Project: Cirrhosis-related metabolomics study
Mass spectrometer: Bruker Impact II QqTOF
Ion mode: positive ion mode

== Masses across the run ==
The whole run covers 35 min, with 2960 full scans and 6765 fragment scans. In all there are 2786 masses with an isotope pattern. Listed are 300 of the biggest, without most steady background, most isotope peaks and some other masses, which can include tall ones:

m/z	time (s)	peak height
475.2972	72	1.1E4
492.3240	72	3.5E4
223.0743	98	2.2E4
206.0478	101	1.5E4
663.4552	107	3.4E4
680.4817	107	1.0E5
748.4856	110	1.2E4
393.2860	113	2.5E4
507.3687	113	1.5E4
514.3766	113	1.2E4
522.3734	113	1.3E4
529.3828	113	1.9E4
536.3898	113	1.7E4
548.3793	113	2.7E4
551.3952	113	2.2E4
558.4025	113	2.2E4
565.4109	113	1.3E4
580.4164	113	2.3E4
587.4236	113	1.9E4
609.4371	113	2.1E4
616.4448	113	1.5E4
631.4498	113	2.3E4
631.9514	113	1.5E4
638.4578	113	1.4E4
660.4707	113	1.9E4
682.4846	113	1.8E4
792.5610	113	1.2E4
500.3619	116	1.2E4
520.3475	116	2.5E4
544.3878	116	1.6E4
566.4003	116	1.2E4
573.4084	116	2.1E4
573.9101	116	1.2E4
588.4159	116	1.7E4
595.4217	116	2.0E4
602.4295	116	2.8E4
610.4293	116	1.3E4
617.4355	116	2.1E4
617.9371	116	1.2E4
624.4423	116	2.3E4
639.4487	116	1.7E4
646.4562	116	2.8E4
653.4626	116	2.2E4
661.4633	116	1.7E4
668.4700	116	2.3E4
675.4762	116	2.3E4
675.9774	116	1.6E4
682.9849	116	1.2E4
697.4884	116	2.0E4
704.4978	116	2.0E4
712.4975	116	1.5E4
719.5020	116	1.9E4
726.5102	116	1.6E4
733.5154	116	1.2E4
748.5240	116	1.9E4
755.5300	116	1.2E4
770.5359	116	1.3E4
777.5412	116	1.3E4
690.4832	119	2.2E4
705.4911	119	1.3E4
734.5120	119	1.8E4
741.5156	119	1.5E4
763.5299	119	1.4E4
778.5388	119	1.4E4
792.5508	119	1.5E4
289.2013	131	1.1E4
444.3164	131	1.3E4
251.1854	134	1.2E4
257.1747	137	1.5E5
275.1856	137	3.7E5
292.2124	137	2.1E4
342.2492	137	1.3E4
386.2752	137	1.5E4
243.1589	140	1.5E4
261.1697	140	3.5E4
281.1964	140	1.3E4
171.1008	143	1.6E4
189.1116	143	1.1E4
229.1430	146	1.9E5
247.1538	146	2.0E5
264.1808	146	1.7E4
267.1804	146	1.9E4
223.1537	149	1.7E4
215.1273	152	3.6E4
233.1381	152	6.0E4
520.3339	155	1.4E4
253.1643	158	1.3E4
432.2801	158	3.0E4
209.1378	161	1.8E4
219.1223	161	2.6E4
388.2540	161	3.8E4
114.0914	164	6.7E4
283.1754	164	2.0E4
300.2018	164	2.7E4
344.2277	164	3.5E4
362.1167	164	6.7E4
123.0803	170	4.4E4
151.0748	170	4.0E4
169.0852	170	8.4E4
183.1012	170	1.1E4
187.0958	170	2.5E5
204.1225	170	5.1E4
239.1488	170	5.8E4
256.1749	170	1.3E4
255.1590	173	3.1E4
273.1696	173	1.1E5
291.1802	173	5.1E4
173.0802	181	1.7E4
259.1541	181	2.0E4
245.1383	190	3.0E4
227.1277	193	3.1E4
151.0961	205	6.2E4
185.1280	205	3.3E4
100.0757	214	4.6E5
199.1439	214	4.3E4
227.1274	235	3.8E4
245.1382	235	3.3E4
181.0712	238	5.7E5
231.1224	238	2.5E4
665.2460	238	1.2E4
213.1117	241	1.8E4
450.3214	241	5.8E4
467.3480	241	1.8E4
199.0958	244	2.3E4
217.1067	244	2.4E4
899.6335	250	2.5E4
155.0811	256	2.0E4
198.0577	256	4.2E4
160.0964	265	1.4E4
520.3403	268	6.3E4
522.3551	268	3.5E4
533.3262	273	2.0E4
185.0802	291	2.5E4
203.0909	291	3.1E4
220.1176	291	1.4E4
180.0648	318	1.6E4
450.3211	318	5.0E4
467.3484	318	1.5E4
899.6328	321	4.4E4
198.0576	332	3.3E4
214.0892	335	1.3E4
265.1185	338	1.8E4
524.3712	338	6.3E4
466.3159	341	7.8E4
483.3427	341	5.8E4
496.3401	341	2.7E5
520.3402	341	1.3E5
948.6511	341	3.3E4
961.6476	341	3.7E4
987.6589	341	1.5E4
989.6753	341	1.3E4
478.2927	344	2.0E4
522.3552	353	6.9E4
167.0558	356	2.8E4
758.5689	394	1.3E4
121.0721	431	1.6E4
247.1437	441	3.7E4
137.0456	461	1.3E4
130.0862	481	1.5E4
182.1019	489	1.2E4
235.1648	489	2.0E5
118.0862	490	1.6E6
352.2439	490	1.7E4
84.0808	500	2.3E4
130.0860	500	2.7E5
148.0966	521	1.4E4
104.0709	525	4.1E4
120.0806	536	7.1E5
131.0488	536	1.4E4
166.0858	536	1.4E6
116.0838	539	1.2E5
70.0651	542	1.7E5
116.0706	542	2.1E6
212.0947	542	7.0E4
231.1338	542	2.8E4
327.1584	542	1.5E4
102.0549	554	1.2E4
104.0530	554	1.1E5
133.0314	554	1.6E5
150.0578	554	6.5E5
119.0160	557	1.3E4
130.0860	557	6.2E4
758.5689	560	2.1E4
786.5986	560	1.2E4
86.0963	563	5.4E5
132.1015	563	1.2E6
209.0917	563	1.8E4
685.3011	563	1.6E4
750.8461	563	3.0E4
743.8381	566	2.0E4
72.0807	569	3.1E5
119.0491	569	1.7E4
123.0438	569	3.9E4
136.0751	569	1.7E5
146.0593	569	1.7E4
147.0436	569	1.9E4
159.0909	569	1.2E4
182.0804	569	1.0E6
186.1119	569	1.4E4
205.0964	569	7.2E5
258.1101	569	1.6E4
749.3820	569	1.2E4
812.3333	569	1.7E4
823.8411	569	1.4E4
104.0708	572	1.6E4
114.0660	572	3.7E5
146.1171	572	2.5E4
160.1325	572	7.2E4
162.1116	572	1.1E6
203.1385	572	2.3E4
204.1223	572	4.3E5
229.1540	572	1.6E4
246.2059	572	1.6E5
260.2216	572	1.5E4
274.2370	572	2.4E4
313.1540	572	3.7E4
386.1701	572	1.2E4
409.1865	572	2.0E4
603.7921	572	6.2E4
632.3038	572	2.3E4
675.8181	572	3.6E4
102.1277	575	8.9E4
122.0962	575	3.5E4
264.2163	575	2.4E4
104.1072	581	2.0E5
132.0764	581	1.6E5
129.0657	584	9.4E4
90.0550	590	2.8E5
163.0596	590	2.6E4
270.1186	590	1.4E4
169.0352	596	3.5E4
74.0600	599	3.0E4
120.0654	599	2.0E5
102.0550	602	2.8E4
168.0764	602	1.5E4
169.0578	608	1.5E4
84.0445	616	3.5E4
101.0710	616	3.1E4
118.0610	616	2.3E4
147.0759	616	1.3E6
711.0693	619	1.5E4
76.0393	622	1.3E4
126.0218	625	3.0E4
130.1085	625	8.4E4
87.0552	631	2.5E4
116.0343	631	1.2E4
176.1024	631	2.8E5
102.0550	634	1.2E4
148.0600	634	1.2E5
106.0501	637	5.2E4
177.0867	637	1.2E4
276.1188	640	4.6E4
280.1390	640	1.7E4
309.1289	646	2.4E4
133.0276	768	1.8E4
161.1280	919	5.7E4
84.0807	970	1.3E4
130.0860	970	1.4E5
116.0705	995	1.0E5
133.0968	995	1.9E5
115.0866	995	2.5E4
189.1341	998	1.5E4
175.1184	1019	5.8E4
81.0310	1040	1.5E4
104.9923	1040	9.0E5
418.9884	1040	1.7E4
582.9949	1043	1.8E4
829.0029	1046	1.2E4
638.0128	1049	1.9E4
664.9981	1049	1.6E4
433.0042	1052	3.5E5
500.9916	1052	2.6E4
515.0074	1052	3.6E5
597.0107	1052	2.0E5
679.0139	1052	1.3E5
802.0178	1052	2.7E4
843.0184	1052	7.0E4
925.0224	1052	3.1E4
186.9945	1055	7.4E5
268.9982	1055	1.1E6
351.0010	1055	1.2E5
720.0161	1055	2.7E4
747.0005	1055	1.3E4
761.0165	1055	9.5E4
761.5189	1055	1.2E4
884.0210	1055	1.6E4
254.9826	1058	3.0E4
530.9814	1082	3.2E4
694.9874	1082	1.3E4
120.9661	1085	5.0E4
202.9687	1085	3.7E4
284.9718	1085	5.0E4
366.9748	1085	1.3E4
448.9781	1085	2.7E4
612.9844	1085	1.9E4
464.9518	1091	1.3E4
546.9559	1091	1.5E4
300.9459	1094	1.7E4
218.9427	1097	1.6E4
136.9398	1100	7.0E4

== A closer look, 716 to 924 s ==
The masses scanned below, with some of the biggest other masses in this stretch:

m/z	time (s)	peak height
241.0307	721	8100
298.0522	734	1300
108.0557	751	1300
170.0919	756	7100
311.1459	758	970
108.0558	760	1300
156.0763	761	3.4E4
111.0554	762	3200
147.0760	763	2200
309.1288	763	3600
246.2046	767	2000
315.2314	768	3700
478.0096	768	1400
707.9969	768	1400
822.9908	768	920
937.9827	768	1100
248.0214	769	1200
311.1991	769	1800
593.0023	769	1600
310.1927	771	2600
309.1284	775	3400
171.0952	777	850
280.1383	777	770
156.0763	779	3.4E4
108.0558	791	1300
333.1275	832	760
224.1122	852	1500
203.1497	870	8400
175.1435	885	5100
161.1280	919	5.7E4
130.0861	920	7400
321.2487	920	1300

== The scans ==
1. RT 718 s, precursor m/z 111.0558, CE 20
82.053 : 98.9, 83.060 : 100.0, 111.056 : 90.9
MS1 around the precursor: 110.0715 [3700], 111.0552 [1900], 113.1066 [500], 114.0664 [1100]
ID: Likely Imidazole-4-acetaldehyde, O=CCc1c[nH]cn1 (C5H6N2O, [M+H]+). Confidence 0.74.
Annotated peaks: 83.060 = C4H7N2+ (loss of CO); 111.056 = C5H7N2O+ (precursor)
Chance of each structure for C5H6N2O [M+H]+: 0.74 Imidazole-4-acetaldehyde, O=CCc1c[nH]cn1; 0.26 not listed

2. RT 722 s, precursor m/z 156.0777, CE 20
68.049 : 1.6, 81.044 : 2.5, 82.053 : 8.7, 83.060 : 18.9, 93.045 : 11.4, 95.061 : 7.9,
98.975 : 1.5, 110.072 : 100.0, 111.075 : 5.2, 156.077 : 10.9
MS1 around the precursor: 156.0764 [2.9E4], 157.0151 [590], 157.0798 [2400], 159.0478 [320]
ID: Level 2: histidine | C6H9N3O2 | [M+H]+ | NC(Cc1cnc[nH]1)C(=O)O.
Annotated peaks: 68.049 = C4H6N+ (loss of C2H4N2O2); 81.044 = C4H5N2+ (piece *Cc1cnc[nH]1); 83.060 = C4H7N2+ (piece *Cc1cnc[nH]1); 93.045 = C5H5N2+ (loss of CH5NO2); 95.061 = C5H7N2+ (loss of CH3NO2); 110.072 = C5H8N3+ histidine immonium; 156.077 = C6H10N3O2+ (precursor)

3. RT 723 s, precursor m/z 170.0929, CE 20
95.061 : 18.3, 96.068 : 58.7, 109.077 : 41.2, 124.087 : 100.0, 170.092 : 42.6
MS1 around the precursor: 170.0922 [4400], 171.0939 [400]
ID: Ion C7H12N3O2+, likely [M+H]+ of C7H11N3O2; structure open. Confidence 0.98. Class: Carboxylic acids and derivatives.
Annotated peaks: 95.061 = C5H7N2+ (loss of C2H5NO2); 109.077 = C6H9N2+ (loss of CH3NO2); 124.087 = C6H10N3+ (loss of CH2O2); 170.092 = C7H12N3O2+ (precursor)
Chance of each structure for C7H11N3O2 [M+H]+: 0.39 1-Methyl-L-histidine, Cn1cnc(CC(N)C(=O)O)c1; 0.29 3-methylhistidine, Cn1cncc1CC(N)C(=O)O; 0.32 not listed

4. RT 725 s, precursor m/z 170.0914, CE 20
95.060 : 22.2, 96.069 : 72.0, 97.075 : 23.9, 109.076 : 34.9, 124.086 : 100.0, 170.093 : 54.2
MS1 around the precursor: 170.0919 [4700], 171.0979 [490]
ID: Ion C7H12N3O2+, likely [M+H]+ of C7H11N3O2; structure open. Confidence 1.00.
Annotated peaks: 95.060 = C5H7N2+ (loss of C2H5NO2); 97.075 = C5H9N2+ (loss of C2H3NO2); 109.076 = C6H9N2+ (loss of CH3NO2); 124.086 = C6H10N3+ (loss of CH2O2); 170.093 = C7H12N3O2+ (precursor)

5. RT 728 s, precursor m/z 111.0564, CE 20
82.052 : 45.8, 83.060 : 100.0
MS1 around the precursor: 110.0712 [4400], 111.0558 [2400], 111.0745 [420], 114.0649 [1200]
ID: Likely Imidazole-4-acetaldehyde, O=CCc1c[nH]cn1 (C5H6N2O, [M+H]+). Confidence 0.74.
Annotated peaks: 83.060 = C4H7N2+ (loss of CO)
Chance of each structure for C5H6N2O [M+H]+: 0.74 Imidazole-4-acetaldehyde, O=CCc1c[nH]cn1; 0.26 not listed

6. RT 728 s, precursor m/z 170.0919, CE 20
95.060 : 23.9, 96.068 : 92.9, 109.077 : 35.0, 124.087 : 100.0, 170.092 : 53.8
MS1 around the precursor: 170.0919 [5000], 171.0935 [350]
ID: Ion C7H12N3O2+, likely [M+H]+ of C7H11N3O2; structure open. Confidence 1.00.
Annotated peaks: 95.060 = C5H7N2+ (loss of C2H5NO2); 109.077 = C6H9N2+ (loss of CH3NO2); 124.087 = C6H10N3+ (loss of CH2O2); 170.092 = C7H12N3O2+ (precursor)

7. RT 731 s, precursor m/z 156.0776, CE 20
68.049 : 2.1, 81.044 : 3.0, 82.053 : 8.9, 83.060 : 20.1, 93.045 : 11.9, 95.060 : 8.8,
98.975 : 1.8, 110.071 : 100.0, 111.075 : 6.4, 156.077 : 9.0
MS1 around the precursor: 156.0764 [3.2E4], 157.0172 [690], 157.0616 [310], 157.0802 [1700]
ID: Level 2: histidine | C6H9N3O2 | [M+H]+ | NC(Cc1cnc[nH]1)C(=O)O.
Annotated peaks: 68.049 = C4H6N+ (loss of C2H4N2O2); 81.044 = C4H5N2+ (piece *Cc1cnc[nH]1); 83.060 = C4H7N2+ (piece *Cc1cnc[nH]1); 93.045 = C5H5N2+ (loss of CH5NO2); 95.060 = C5H7N2+ (loss of CH3NO2); 110.071 = C5H8N3+ histidine immonium; 156.077 = C6H10N3O2+ (precursor)

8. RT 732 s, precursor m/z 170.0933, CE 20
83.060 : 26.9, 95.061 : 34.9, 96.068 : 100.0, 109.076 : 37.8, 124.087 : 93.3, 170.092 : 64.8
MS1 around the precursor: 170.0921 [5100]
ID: Ion C7H12N3O2+, likely [M+H]+ of C7H11N3O2; structure open. Confidence 0.98.
Annotated peaks: 83.060 = C4H7N2+ (loss of C3H5NO2); 95.061 = C5H7N2+ (loss of C2H5NO2); 109.076 = C6H9N2+ (loss of CH3NO2); 124.087 = C6H10N3+ (loss of CH2O2); 170.092 = C7H12N3O2+ (precursor)
Chance of each structure for C7H11N3O2 [M+H]+: 0.39 1-Methyl-L-histidine, Cn1cnc(CC(N)C(=O)O)c1; 0.29 3-methylhistidine, Cn1cncc1CC(N)C(=O)O; 0.32 not listed

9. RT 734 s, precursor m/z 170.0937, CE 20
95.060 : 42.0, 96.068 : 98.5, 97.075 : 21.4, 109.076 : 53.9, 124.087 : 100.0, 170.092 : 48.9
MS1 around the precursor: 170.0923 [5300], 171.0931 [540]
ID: Ion C7H12N3O2+, likely [M+H]+ of C7H11N3O2; structure open. Confidence 0.89.
Annotated peaks: 95.060 = C5H7N2+ (loss of C2H5NO2); 97.075 = C5H9N2+ (loss of C2H3NO2); 109.076 = C6H9N2+ (loss of CH3NO2); 124.087 = C6H10N3+ (loss of CH2O2); 170.092 = C7H12N3O2+ (precursor)
Chance of each structure for C7H11N3O2 [M+H]+: 0.29 1-Methyl-L-histidine, Cn1cnc(CC(N)C(=O)O)c1; 0.12 3-methylhistidine, Cn1cncc1CC(N)C(=O)O; 0.59 not listed

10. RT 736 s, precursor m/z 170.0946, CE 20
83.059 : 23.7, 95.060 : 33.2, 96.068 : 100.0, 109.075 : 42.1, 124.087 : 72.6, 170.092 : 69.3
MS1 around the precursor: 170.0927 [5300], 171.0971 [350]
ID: Ion C7H12N3O2+, likely [M+H]+ of C7H11N3O2; structure open. Confidence 0.98.
Annotated peaks: 83.059 = C4H7N2+ (loss of C3H5NO2); 95.060 = C5H7N2+ (loss of C2H5NO2); 109.075 = C6H9N2+ (loss of CH3NO2); 124.087 = C6H10N3+ (loss of CH2O2); 170.092 = C7H12N3O2+ (precursor)
Chance of each structure for C7H11N3O2 [M+H]+: 0.39 1-Methyl-L-histidine, Cn1cnc(CC(N)C(=O)O)c1; 0.29 3-methylhistidine, Cn1cncc1CC(N)C(=O)O; 0.32 not listed

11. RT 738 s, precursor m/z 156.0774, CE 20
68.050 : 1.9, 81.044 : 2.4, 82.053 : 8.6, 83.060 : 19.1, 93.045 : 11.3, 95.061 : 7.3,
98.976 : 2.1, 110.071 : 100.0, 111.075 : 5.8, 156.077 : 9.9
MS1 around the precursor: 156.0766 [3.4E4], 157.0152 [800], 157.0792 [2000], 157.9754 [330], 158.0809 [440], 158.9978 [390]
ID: Neutral formula C6H9N3O2 ([M+H]+); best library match histidine, SMILES NC(Cc1cnc[nH]1)C(=O)O. Regioisomers cannot be ruled out by MS2.
Annotated peaks: 68.050 = C4H6N+ (loss of C2H4N2O2); 81.044 = C4H5N2+ (piece *Cc1cnc[nH]1); 83.060 = C4H7N2+ (piece *Cc1cnc[nH]1); 93.045 = C5H5N2+ (loss of CH5NO2); 95.061 = C5H7N2+ (loss of CH3NO2); 110.071 = C5H8N3+ histidine immonium; 156.077 = C6H10N3O2+ (precursor)

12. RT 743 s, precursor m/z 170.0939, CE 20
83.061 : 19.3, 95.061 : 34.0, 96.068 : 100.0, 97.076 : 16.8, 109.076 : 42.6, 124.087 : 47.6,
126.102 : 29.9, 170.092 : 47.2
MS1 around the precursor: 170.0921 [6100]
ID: Ion C7H12N3O2+, likely [M+H]+ of C7H11N3O2; structure open. Confidence 0.90. Class: Carboxylic acids and derivatives.
Annotated peaks: 83.061 = C4H7N2+ (loss of C3H5NO2); 95.061 = C5H7N2+ (loss of C2H5NO2); 97.076 = C5H9N2+ (loss of C2H3NO2); 109.076 = C6H9N2+ (loss of CH3NO2); 124.087 = C6H10N3+ (loss of CH2O2); 126.102 = C6H12N3+ (loss of CO2); 170.092 = C7H12N3O2+ (precursor)
Chance of each structure for C7H11N3O2 [M+H]+: 0.30 1-Methyl-L-histidine, Cn1cnc(CC(N)C(=O)O)c1; 0.12 3-methylhistidine, Cn1cncc1CC(N)C(=O)O; 0.58 not listed

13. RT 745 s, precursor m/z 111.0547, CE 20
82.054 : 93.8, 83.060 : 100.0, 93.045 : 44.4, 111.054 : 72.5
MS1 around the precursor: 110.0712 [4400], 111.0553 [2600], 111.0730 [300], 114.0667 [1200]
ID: [M+H]+ of C5H6N2O; best candidate, uncertain: Imidazole-4-acetaldehyde, O=CCc1c[nH]cn1. Confidence 0.58. Class: Azoles.
Annotated peaks: 83.060 = C4H7N2+ (loss of CO); 93.045 = C5H5N2+ (loss of H2O); 111.054 = C5H7N2O+ (precursor)
Chance of each structure for C5H6N2O [M+H]+: 0.58 Imidazole-4-acetaldehyde, O=CCc1c[nH]cn1; 0.42 not listed

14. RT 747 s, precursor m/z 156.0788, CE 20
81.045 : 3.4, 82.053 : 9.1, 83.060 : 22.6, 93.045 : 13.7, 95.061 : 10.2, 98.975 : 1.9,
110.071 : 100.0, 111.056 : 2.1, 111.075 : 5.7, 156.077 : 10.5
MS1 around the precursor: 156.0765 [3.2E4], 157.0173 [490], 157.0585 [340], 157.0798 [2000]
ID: Tentatively histidine, NC(Cc1c[nH]cn1)C(=O)O or a related isomer (C6H9N3O2, [M+H]+). Confidence 0.60.
Annotated peaks: 83.060 = C4H7N2+ (loss of C2H3NO2); 93.045 = C5H5N2+ (loss of CH5NO2); 95.061 = C5H7N2+ (loss of CH3NO2); 110.071 = C5H8N3+ (loss of CH2O2); 156.077 = C6H10N3O2+ (precursor)
Chance of each structure for C6H9N3O2 [M+H]+: 0.30 histidine, NC(Cc1c[nH]cn1)C(=O)O; 0.04 3-Imidazolyl-alanine, NC(Cc1ncc[nH]1)C(=O)O; 0.66 not listed

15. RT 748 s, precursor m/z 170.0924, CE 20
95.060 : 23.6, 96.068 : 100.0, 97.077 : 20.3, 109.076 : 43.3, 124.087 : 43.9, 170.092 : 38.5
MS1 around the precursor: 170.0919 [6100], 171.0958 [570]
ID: Ion C7H12N3O2+, likely [M+H]+ of C7H11N3O2; structure open. Confidence 1.00.
Annotated peaks: 95.060 = C5H7N2+ (loss of C2H5NO2); 97.077 = C5H9N2+ (loss of C2H3NO2); 109.076 = C6H9N2+ (loss of CH3NO2); 124.087 = C6H10N3+ (loss of CH2O2); 170.092 = C7H12N3O2+ (precursor)

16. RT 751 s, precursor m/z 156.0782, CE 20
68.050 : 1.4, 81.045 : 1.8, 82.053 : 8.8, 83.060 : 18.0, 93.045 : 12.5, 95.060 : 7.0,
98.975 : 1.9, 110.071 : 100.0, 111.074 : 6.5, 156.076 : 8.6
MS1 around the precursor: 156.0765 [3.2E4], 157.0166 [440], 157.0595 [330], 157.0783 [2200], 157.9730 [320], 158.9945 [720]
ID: Putatively histidine (C6H9N3O2, [M+H]+): NC(Cc1cnc[nH]1)C(=O)O A positional isomer or stereoisomer could give the same spectrum.
Annotated peaks: 68.050 = C4H6N+ (loss of C2H4N2O2); 81.045 = C4H5N2+ (piece *Cc1cnc[nH]1); 83.060 = C4H7N2+ (piece *Cc1cnc[nH]1); 93.045 = C5H5N2+ (loss of CH5NO2); 95.060 = C5H7N2+ (loss of CH3NO2); 110.071 = C5H8N3+ histidine immonium; 156.076 = C6H10N3O2+ (precursor)

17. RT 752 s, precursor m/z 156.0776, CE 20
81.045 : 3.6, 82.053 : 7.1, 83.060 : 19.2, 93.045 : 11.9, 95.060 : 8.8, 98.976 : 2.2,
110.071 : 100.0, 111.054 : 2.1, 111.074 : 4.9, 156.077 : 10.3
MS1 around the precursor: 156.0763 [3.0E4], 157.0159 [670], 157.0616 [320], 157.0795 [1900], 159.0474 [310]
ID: C6H9N3O2, seen as [M+H]+. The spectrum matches histidine, NC(Cc1cnc[nH]1)C(=O)O (MSI level 2). Regioisomers cannot be ruled out by MS2.
Annotated peaks: 81.045 = C4H5N2+ (piece *Cc1cnc[nH]1); 83.060 = C4H7N2+ (piece *Cc1cnc[nH]1); 93.045 = C5H5N2+ (loss of CH5NO2); 95.060 = C5H7N2+ (loss of CH3NO2); 110.071 = C5H8N3+ histidine immonium; 111.054 = C5H7N2O+ (loss of CH3NO); 156.077 = C6H10N3O2+ (precursor)

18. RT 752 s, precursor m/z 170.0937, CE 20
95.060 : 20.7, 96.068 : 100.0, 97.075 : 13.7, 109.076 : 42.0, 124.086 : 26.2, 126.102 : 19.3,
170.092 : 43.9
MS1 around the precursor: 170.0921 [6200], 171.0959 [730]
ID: Ion C7H12N3O2+, likely [M+H]+ of C7H11N3O2; structure open. Confidence 0.90.
Annotated peaks: 95.060 = C5H7N2+ (loss of C2H5NO2); 97.075 = C5H9N2+ (loss of C2H3NO2); 109.076 = C6H9N2+ (loss of CH3NO2); 124.086 = C6H10N3+ (loss of CH2O2); 126.102 = C6H12N3+ (loss of CO2); 170.092 = C7H12N3O2+ (precursor)
Chance of each structure for C7H11N3O2 [M+H]+: 0.30 1-Methyl-L-histidine, Cn1cnc(CC(N)C(=O)O)c1; 0.12 3-methylhistidine, Cn1cncc1CC(N)C(=O)O; 0.58 not listed

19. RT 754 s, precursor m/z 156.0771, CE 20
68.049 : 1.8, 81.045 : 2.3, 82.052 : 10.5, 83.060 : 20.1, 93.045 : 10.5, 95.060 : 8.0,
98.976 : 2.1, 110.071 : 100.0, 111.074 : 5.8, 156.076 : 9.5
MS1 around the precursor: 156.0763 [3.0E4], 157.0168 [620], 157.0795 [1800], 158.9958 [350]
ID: Neutral formula C6H9N3O2 ([M+H]+); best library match histidine, SMILES NC(Cc1cnc[nH]1)C(=O)O.
Annotated peaks: 68.049 = C4H6N+ (loss of C2H4N2O2); 81.045 = C4H5N2+ (piece *Cc1cnc[nH]1); 83.060 = C4H7N2+ (piece *Cc1cnc[nH]1); 93.045 = C5H5N2+ (loss of CH5NO2); 95.060 = C5H7N2+ (loss of CH3NO2); 110.071 = C5H8N3+ histidine immonium; 156.076 = C6H10N3O2+ (precursor)

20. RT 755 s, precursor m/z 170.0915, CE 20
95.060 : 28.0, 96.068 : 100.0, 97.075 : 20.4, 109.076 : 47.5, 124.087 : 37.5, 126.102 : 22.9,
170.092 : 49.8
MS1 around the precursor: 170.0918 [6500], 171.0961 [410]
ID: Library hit: 3-methylhistidine; C7H11N3O2; [M+H]+; Cn1cncc1CC(N)C(=O)O. The spectrum does not separate it from 1-Methyl-L-histidine (Cn1cnc(CC(N)C(=O)O)c1).
Annotated peaks: 95.060 = C5H7N2+ (loss of C2H5NO2); 97.075 = C5H9N2+ (loss of C2H3NO2); 109.076 = C6H9N2+ (loss of CH3NO2); 126.102 = C6H12N3+ (loss of CO2); 170.092 = C7H12N3O2+ (precursor)

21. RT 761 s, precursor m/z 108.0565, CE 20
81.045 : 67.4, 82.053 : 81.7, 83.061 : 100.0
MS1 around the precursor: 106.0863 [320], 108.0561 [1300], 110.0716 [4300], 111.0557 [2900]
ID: Composition C5H6N3+; not identified further. A better scan would help confirm this. Confidence 0.97.
Annotated peaks: 81.045 = C4H5N2+ (loss of HCN)

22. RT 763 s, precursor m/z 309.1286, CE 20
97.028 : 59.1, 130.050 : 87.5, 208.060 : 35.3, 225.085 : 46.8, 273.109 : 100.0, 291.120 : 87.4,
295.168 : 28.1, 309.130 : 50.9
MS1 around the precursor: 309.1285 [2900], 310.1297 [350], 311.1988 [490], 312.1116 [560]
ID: Ion C11H21N2O8+, likely [M+H]+ of C11H20N2O8; structure open. Confidence 0.94. Class: Carboxylic acids and derivatives.
Annotated peaks: 97.028 = C5H5O2+; 130.050 = C5H8NO3+; 208.060 = C10H10NO4+; 273.109 = C11H17N2O6+ (loss of 2 H2O); 291.120 = C11H19N2O7+ (loss of H2O); 309.130 = C11H21N2O8+ (precursor)
Chance of each structure for C11H20N2O8 [M+H]+: 0.45 NC(=O)CCC(NCC(=O)C(O)C(O)C(O)CO)C(=O)O; 0.03 NC(=O)CCC(NC(C=O)C(O)C(O)C(O)CO)C(=O)O (in silico); 0.52 not listed

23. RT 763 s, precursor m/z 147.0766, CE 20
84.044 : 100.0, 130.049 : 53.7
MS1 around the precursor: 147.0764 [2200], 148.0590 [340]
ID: Ion C5H11N2O3+, likely [M+H]+ of C5H10N2O3; structure open. Confidence 0.86.
Annotated peaks: 84.044 = C4H6NO+ (loss of CH5NO2); 130.049 = C5H8NO3+ (loss of NH3)
Chance of each structure for C5H10N2O3 [M+H]+: 0.44 Glutamine, NC(=O)CCC(N)C(=O)O; 0.56 not listed

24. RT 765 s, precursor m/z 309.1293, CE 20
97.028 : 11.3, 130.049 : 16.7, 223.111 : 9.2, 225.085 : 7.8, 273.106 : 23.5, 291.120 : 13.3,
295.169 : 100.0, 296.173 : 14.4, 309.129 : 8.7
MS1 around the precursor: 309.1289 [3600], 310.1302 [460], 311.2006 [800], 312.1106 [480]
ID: Composition C11H21N2O8+; not identified further. A better scan would help confirm this. Some main peaks are unassigned, so the spectrum may be mixed.

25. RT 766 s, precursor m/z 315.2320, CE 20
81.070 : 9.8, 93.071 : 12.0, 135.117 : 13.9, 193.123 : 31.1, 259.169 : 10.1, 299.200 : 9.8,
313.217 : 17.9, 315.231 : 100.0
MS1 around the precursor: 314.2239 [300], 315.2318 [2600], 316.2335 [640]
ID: Tentatively Cannabidiol, C=C(C)C1CCC(C)=CC1c1c(O)cc(CCCCC)cc1O or a related isomer (C21H30O2, [M+H]+). A better scan would help confirm this. Confidence 0.56.
Annotated peaks: 81.070 = C6H9+; 93.071 = C7H9+; 135.117 = C10H15+; 193.123 = C12H17O2+; 259.169 = C17H23O2+ (loss of C4H8); 299.200 = C20H27O2+ (loss of CH4); 315.231 = C21H31O2+ (precursor)
Chance of each structure for C21H30O2 [M+H]+: 0.15 delta-8-tetrahydrocannabinol, CCCCCc1cc(O)c2c(c1)OC(C)(C)C1CC=C(C)CC21; 0.15 Cannabidiol, C=C(C)C1CCC(C)=CC1c1c(O)cc(CCCCC)cc1O; 0.04 Abnormal cannabidiol, C=C(C)C1CCC(C)=CC1c1c(O)cc(O)cc1CCCCC; 0.66 not listed

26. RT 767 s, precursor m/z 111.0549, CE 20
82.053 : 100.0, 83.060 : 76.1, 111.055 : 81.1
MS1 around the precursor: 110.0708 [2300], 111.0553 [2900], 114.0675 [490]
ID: Likely Imidazole-4-acetaldehyde, O=CCc1c[nH]cn1 (C5H6N2O, [M+H]+). Confidence 0.74.
Annotated peaks: 83.060 = C4H7N2+ (loss of CO); 111.055 = C5H7N2O+ (precursor)
Chance of each structure for C5H6N2O [M+H]+: 0.74 Imidazole-4-acetaldehyde, O=CCc1c[nH]cn1; 0.26 not listed

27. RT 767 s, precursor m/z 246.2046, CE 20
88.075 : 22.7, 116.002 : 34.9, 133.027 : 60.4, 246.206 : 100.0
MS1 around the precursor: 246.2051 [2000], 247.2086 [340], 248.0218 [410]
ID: Ion formula probably C13H28NO3+. A better scan would help confirm this.

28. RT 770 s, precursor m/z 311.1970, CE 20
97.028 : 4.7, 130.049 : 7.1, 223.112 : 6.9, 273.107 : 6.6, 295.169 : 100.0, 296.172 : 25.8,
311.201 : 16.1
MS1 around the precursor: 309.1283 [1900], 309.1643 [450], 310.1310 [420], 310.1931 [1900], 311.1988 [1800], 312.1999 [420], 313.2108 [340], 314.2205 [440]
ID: Formula: undetermined. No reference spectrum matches.

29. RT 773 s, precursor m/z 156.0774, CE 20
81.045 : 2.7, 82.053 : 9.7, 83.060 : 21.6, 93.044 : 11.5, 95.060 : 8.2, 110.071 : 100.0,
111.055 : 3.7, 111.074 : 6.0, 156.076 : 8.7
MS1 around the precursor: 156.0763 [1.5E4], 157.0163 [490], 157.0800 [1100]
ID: [M+H]+ of histidine (C6H9N3O2); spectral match. c1(CC(N)C(=O)O)cnc[nH]1.
Annotated peaks: 81.045 = C4H5N2+ (piece *Cc1cnc[nH]1); 83.060 = C4H7N2+ (piece *Cc1cnc[nH]1); 93.044 = C5H5N2+ (loss of CH5NO2); 95.060 = C5H7N2+ (loss of CH3NO2); 110.071 = C5H8N3+ histidine immonium; 111.055 = C5H7N2O+ (loss of CH3NO); 156.076 = C6H10N3O2+ (precursor)

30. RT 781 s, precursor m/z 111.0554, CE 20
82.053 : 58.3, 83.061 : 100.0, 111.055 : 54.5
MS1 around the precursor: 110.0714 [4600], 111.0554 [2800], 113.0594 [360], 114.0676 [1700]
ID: Likely Imidazole-4-acetaldehyde, O=CCc1c[nH]cn1 (C5H6N2O, [M+H]+). Confidence 0.74. Class: Azoles.
Annotated peaks: 83.061 = C4H7N2+ (loss of CO); 111.055 = C5H7N2O+ (precursor)
Chance of each structure for C5H6N2O [M+H]+: 0.74 Imidazole-4-acetaldehyde, O=CCc1c[nH]cn1; 0.26 not listed

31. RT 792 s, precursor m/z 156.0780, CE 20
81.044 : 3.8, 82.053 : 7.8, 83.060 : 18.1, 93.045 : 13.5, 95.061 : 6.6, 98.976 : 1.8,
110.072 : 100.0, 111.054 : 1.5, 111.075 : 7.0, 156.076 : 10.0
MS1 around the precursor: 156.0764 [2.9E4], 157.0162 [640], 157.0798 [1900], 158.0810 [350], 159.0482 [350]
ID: histidine, C6H9N3O2, [M+H]+, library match (level 2). SMILES NC(Cc1cnc[nH]1)C(=O)O Regioisomers cannot be ruled out by MS2.
Annotated peaks: 81.044 = C4H5N2+ (piece *Cc1cnc[nH]1); 83.060 = C4H7N2+ (piece *Cc1cnc[nH]1); 93.045 = C5H5N2+ (loss of CH5NO2); 95.061 = C5H7N2+ (loss of CH3NO2); 110.072 = C5H8N3+ histidine immonium; 111.054 = C5H7N2O+ (loss of CH3NO); 156.076 = C6H10N3O2+ (precursor)

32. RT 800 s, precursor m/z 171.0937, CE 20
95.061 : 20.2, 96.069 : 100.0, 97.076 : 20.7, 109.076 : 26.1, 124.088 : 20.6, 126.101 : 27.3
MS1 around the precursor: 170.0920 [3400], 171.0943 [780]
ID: Ion C7H12N3O2+, likely [M+H]+ of C7H11N3O2; structure open. The selected precursor is its M+1 isotope peak. Confidence 0.76.

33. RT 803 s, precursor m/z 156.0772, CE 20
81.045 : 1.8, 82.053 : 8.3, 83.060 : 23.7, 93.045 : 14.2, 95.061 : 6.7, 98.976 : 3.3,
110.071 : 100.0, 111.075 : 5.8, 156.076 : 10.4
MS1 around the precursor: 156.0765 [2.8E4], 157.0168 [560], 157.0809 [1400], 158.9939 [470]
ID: Level 2: histidine | C6H9N3O2 | [M+H]+ | NC(Cc1cnc[nH]1)C(=O)O.
Annotated peaks: 83.060 = C4H7N2+ (piece *Cc1cnc[nH]1); 93.045 = C5H5N2+ (loss of CH5NO2); 95.061 = C5H7N2+ (loss of CH3NO2); 110.071 = C5H8N3+ histidine immonium; 156.076 = C6H10N3O2+ (precursor)

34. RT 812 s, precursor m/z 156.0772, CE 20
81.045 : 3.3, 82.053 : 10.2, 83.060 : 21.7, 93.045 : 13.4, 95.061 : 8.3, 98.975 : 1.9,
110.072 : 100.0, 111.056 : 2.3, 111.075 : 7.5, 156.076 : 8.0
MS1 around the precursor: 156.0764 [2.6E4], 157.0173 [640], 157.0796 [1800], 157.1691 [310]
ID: [M+H]+ of histidine (C6H9N3O2); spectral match. NC(Cc1cnc[nH]1)C(=O)O.
Annotated peaks: 81.045 = C4H5N2+ (piece *Cc1cnc[nH]1); 83.060 = C4H7N2+ (piece *Cc1cnc[nH]1); 93.045 = C5H5N2+ (loss of CH5NO2); 95.061 = C5H7N2+ (loss of CH3NO2); 110.072 = C5H8N3+ histidine immonium; 111.056 = C5H7N2O+ (loss of CH3NO); 156.076 = C6H10N3O2+ (precursor)

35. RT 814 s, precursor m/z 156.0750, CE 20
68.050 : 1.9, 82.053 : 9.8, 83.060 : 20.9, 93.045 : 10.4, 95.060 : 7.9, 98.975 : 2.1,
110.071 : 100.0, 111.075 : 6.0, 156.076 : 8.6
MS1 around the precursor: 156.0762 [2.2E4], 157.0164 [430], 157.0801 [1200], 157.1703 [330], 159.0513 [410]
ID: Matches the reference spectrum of histidine. Formula C6H9N3O2, ion [M+H]+, structure NC(Cc1cnc[nH]1)C(=O)O. Regioisomers cannot be ruled out by MS2.
Annotated peaks: 68.050 = C4H6N+ (loss of C2H4N2O2); 83.060 = C4H7N2+ (piece *Cc1cnc[nH]1); 93.045 = C5H5N2+ (loss of CH5NO2); 95.060 = C5H7N2+ (loss of CH3NO2); 110.071 = C5H8N3+ histidine immonium; 156.076 = C6H10N3O2+ (precursor)

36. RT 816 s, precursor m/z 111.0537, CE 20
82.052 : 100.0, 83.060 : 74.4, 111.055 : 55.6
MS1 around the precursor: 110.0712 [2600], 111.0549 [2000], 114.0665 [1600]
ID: Likely Imidazole-4-acetaldehyde, O=CCc1c[nH]cn1 (C5H6N2O, [M+H]+). Confidence 0.82. Class: Azoles.
Annotated peaks: 83.060 = C4H7N2+ (loss of CO); 111.055 = C5H7N2O+ (precursor)
Chance of each structure for C5H6N2O [M+H]+: 0.82 Imidazole-4-acetaldehyde, O=CCc1c[nH]cn1; 0.18 not listed

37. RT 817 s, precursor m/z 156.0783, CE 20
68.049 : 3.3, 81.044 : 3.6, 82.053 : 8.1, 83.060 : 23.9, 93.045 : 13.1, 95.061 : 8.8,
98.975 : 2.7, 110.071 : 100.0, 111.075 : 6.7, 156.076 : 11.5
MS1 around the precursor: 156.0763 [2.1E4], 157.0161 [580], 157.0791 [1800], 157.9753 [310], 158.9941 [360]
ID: histidine, C6H9N3O2, [M+H]+, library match (level 2). SMILES c1ncc(CC(N)C(=O)O)[nH]1 Stereochemistry is not determined.
Annotated peaks: 68.049 = C4H6N+ (loss of C2H4N2O2); 81.044 = C4H5N2+ (piece *Cc1cnc[nH]1); 83.060 = C4H7N2+ (piece *Cc1cnc[nH]1); 93.045 = C5H5N2+ (loss of CH5NO2); 95.061 = C5H7N2+ (loss of CH3NO2); 110.071 = C5H8N3+ histidine immonium; 156.076 = C6H10N3O2+ (precursor)

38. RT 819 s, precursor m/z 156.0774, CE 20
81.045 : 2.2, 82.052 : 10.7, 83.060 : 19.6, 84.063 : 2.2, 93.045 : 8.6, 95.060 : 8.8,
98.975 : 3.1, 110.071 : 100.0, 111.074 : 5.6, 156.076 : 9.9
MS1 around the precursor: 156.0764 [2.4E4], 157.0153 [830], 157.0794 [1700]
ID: Neutral formula C6H9N3O2 ([M+H]+); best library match histidine, SMILES NC(Cc1cnc[nH]1)C(=O)O.
Annotated peaks: 81.045 = C4H5N2+ (piece *Cc1cnc[nH]1); 83.060 = C4H7N2+ (piece *Cc1cnc[nH]1); 93.045 = C5H5N2+ (loss of CH5NO2); 95.060 = C5H7N2+ (loss of CH3NO2); 110.071 = C5H8N3+ histidine immonium; 156.076 = C6H10N3O2+ (precursor)

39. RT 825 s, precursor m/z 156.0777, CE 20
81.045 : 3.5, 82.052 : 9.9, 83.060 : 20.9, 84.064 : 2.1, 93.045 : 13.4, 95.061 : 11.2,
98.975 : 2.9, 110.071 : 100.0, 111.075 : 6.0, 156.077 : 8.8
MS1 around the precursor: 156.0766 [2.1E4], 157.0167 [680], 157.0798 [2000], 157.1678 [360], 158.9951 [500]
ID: Putatively histidine (C6H9N3O2, [M+H]+): NC(Cc1cnc[nH]1)C(=O)O No standard was run, so an isomer is possible.
Annotated peaks: 81.045 = C4H5N2+ (piece *Cc1cnc[nH]1); 83.060 = C4H7N2+ (piece *Cc1cnc[nH]1); 93.045 = C5H5N2+ (loss of CH5NO2); 95.061 = C5H7N2+ (loss of CH3NO2); 110.071 = C5H8N3+ histidine immonium; 156.077 = C6H10N3O2+ (precursor)

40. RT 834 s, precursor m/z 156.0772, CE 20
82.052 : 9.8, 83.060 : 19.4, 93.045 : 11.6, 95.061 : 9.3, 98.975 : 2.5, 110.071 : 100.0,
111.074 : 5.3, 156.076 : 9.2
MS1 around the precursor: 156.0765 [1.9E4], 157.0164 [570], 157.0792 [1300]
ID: histidine, C6H9N3O2, [M+H]+, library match (level 2). SMILES NC(Cc1cnc[nH]1)C(=O)O.
Annotated peaks: 83.060 = C4H7N2+ (piece *Cc1cnc[nH]1); 93.045 = C5H5N2+ (loss of CH5NO2); 95.061 = C5H7N2+ (loss of CH3NO2); 110.071 = C5H8N3+ histidine immonium; 156.076 = C6H10N3O2+ (precursor)

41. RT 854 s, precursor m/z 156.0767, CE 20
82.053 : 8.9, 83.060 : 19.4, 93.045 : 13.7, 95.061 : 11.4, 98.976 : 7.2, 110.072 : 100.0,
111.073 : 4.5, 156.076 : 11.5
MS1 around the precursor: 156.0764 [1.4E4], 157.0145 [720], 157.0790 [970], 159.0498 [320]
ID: [M+H]+ of histidine (C6H9N3O2); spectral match. NC(Cc1cnc[nH]1)C(=O)O.
Annotated peaks: 83.060 = C4H7N2+ (piece *Cc1cnc[nH]1); 93.045 = C5H5N2+ (loss of CH5NO2); 95.061 = C5H7N2+ (loss of CH3NO2); 110.072 = C5H8N3+ histidine immonium; 156.076 = C6H10N3O2+ (precursor)

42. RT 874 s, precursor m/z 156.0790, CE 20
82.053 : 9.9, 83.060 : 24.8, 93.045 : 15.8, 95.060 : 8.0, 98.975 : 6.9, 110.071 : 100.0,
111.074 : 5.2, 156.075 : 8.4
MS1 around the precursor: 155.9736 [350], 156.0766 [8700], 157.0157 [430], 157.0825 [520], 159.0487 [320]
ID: Tentatively histidine, NC(Cc1c[nH]cn1)C(=O)O or a related isomer (C6H9N3O2, [M+H]+). Confidence 0.60.
Annotated peaks: 83.060 = C4H7N2+ (loss of C2H3NO2); 93.045 = C5H5N2+ (loss of CH5NO2); 95.060 = C5H7N2+ (loss of CH3NO2); 110.071 = C5H8N3+ (loss of CH2O2); 156.075 = C6H10N3O2+ (precursor)
Chance of each structure for C6H9N3O2 [M+H]+: 0.30 histidine, NC(Cc1c[nH]cn1)C(=O)O; 0.04 3-Imidazolyl-alanine, NC(Cc1ncc[nH]1)C(=O)O; 0.66 not listed

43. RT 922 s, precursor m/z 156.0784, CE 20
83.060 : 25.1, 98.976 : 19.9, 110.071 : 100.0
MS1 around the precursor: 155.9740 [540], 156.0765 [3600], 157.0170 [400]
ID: Likely histidine, NC(Cc1c[nH]cn1)C(=O)O (C6H9N3O2, [M+H]+). Confidence 0.89. Class: Carboxylic acids and derivatives. A better scan would help confirm this.
Annotated peaks: 83.060 = C4H7N2+ (piece *Cc1c[nH]cn1); 110.071 = C5H8N3+ histidine immonium
Chance of each structure for C6H9N3O2 [M+H]+: 0.89 histidine, NC(Cc1c[nH]cn1)C(=O)O; 0.11 not listed

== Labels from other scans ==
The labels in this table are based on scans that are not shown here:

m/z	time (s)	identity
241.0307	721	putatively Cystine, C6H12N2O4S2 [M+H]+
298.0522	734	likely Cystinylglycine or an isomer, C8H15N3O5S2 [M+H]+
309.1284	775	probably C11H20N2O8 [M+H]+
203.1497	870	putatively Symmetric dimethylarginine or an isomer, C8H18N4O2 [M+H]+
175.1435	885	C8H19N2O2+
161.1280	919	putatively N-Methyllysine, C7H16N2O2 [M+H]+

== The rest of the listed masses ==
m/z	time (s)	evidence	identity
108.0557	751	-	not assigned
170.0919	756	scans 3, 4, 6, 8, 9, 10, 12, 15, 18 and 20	putatively 3-methylhistidine or an isomer, C7H11N3O2 [M+H]+
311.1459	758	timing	probably [2M+H]+ of the molecule that gives 156.0763 (putatively histidine)
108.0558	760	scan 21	probably C5H6N3+
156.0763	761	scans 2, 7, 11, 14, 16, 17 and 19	putatively histidine, C6H9N3O2 [M+H]+
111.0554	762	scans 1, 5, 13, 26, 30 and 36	likely Imidazole-4-acetaldehyde, C5H6N2O [M+H]+
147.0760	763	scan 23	probably C5H10N2O3 [M+H]+
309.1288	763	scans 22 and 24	probably C11H20N2O8 [M+H]+
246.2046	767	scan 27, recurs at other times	tentatively C13H28NO3+ (perhaps background, or a peak's tail)
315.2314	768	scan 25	tentatively Cannabidiol or an isomer, C21H30O2 [M+H]+
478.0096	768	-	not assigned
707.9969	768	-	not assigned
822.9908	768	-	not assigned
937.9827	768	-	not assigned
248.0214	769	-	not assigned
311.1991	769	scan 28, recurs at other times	not assigned (perhaps background, or a peak's tail)
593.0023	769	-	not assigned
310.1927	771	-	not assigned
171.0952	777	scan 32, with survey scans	probably an isotope peak of 170.0919
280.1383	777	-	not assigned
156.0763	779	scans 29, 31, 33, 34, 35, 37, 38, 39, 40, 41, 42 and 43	putatively histidine, C6H9N3O2 [M+H]+
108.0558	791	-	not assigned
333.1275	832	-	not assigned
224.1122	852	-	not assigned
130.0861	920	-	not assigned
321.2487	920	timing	probably [2M+H]+ of the molecule that gives 161.1280 (putatively N-Methyllysine)

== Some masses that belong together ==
- At 761 s, 2 masses probably come from one molecule, putatively histidine (C6H9N3O2): 156.0763 [M+H]+ and 311.1459 [2M+H]+.
- At 919 s, 2 masses probably come from one molecule, putatively N-Methyllysine (C7H16N2O2): 161.1280 [M+H]+ and 321.2487 [2M+H]+.